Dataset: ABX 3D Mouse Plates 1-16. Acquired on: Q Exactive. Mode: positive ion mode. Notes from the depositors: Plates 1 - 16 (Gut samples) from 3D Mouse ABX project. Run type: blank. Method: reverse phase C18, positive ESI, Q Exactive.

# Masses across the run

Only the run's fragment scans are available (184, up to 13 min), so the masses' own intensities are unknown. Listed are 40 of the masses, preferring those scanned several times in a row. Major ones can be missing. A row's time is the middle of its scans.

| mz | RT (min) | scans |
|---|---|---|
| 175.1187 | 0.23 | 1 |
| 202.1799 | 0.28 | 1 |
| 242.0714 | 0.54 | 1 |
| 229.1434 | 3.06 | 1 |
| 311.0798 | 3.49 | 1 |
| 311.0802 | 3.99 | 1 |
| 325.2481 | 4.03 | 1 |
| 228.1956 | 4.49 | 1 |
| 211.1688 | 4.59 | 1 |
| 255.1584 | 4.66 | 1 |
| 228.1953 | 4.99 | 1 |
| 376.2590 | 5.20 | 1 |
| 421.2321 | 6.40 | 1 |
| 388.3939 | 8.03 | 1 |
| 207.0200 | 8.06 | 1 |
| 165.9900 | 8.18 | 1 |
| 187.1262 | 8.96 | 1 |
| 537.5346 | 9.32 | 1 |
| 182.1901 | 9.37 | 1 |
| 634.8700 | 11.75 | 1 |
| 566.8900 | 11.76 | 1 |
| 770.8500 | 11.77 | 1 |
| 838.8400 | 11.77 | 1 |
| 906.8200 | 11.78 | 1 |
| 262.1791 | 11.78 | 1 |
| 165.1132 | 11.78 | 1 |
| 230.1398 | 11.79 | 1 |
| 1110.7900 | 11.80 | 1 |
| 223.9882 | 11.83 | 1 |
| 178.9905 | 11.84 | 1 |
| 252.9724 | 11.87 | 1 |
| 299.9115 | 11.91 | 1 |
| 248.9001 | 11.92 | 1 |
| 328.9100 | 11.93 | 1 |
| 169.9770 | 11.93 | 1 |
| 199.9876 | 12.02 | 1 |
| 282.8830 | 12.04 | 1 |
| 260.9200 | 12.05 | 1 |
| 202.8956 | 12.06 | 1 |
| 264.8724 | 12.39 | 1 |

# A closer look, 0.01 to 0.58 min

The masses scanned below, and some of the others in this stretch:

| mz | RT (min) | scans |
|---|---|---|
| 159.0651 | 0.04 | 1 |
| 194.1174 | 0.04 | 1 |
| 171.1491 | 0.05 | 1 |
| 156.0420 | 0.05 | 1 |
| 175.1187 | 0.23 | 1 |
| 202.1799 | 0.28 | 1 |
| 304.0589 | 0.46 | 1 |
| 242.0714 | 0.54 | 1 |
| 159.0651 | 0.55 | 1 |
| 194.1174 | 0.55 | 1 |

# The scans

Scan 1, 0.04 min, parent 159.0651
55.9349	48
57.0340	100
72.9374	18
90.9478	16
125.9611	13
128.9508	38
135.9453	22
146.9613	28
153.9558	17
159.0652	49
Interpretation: Tentative composition C7H11O4+. May be an in-source fragment.

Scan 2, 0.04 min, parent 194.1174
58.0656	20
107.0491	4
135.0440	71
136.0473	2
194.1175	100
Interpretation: [M]+ of C11H16NO2; best candidate, uncertain: (4-carboxyphenyl)methyl-trimethylazanium, C[N+](C)(C)Cc1ccc(C(=O)O)cc1.
Candidates for C11H16NO2 [M]+, with the chance of each: (4-carboxyphenyl)methyl-trimethylazanium, C[N+](C)(C)Cc1ccc(C(=O)O)cc1, p=0.58; (3-carboxyphenyl)methyl-trimethylazanium, C[N+](C)(C)Cc1cccc(C(=O)O)c1, p=0.06; something else, p=0.36
Fragment ions: 58.0656 = C3H8N+; 107.0491 = C7H7O+ loss of C4H9NO; 135.0440 = C8H7O2+ loss of C3H9N; 194.1175 = C11H16NO2+ precursor

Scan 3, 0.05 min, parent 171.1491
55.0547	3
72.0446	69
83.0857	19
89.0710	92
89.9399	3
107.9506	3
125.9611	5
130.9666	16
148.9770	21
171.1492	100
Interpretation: [M+H]+ of C9H18N2O; best candidate, uncertain: 3-Cyclohexyl-1,1-dimethylurea, CN(C)C(=O)NC1CCCCC1.
Candidates for C9H18N2O [M+H]+, with the chance of each: 3-Cyclohexyl-1,1-dimethylurea, CN(C)C(=O)NC1CCCCC1, p=0.57; something else, p=0.43
Fragment ions: 72.0446 = C3H6NO+ loss of C6H13N; 83.0857 = C6H11+ loss of C3H8N2O; 89.0710 = C3H9N2O+ loss of C6H10; 171.1492 = C9H19N2O+ precursor

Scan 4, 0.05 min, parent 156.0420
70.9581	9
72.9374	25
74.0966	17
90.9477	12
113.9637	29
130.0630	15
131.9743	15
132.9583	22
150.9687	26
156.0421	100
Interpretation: Reads as inorganic or metal-containing ion. A better scan would help confirm this.

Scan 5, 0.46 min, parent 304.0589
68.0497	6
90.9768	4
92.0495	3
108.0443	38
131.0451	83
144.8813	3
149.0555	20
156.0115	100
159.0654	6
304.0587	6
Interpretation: Formula candidates: C10H14N3O6S+ 0.26. Fragments with one fitting formula: 68.0497 C4H6N+.

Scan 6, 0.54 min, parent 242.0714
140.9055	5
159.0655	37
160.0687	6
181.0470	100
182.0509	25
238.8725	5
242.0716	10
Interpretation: [M+Na]+ of C9H14O6; probably triacetin, CC(=O)OCC(COC(C)=O)OC(C)=O or a near isomer. The selected precursor is its M+1 isotope peak.

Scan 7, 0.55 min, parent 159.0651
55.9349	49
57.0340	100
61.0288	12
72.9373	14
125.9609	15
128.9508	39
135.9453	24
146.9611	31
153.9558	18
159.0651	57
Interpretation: Tentative composition C7H11O4+.

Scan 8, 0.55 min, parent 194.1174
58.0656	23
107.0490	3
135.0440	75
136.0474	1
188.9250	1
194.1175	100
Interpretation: [M]+ of C11H16NO2; best candidate, uncertain: (4-carboxyphenyl)methyl-trimethylazanium, C[N+](C)(C)Cc1ccc(C(=O)O)cc1.
Candidates for C11H16NO2 [M]+, with the chance of each: (4-carboxyphenyl)methyl-trimethylazanium, C[N+](C)(C)Cc1ccc(C(=O)O)cc1, p=0.58; (3-carboxyphenyl)methyl-trimethylazanium, C[N+](C)(C)Cc1cccc(C(=O)O)c1, p=0.06; something else, p=0.36
Fragment ions: 58.0656 = C3H8N+; 107.0490 = C7H7O+ loss of C4H9NO; 135.0440 = C8H7O2+ loss of C3H9N; 194.1175 = C11H16NO2+ precursor

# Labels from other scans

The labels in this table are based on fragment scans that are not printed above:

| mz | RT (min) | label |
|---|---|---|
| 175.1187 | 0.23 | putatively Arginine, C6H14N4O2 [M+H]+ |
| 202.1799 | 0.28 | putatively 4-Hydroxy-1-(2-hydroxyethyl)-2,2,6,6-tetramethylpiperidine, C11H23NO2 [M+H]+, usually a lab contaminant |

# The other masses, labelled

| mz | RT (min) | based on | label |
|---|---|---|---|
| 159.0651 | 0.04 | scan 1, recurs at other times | tentatively C7H11O4+ (perhaps background, or a peak's tail) |
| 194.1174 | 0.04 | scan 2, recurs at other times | tentatively (4-carboxyphenyl)methyl-trimethylazanium, C11H16NO2 [M]+, usually a lab contaminant (perhaps background, or a peak's tail) |
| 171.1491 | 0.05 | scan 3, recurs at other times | tentatively 3-Cyclohexyl-1,1-dimethylurea, C9H18N2O [M+H]+ (perhaps background, or a peak's tail) |
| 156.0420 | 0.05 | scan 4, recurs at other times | probably an inorganic or metal-containing ion (perhaps background, or a peak's tail) |
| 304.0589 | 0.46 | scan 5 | unknown |
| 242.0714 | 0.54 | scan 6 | perhaps an isotope peak of C9H14NaO6+ |
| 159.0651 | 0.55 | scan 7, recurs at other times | tentatively C7H11O4+ (perhaps background, or a peak's tail) |
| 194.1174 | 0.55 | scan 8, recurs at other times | tentatively (4-carboxyphenyl)methyl-trimethylazanium, C11H16NO2 [M]+, usually a lab contaminant (perhaps background, or a peak's tail) |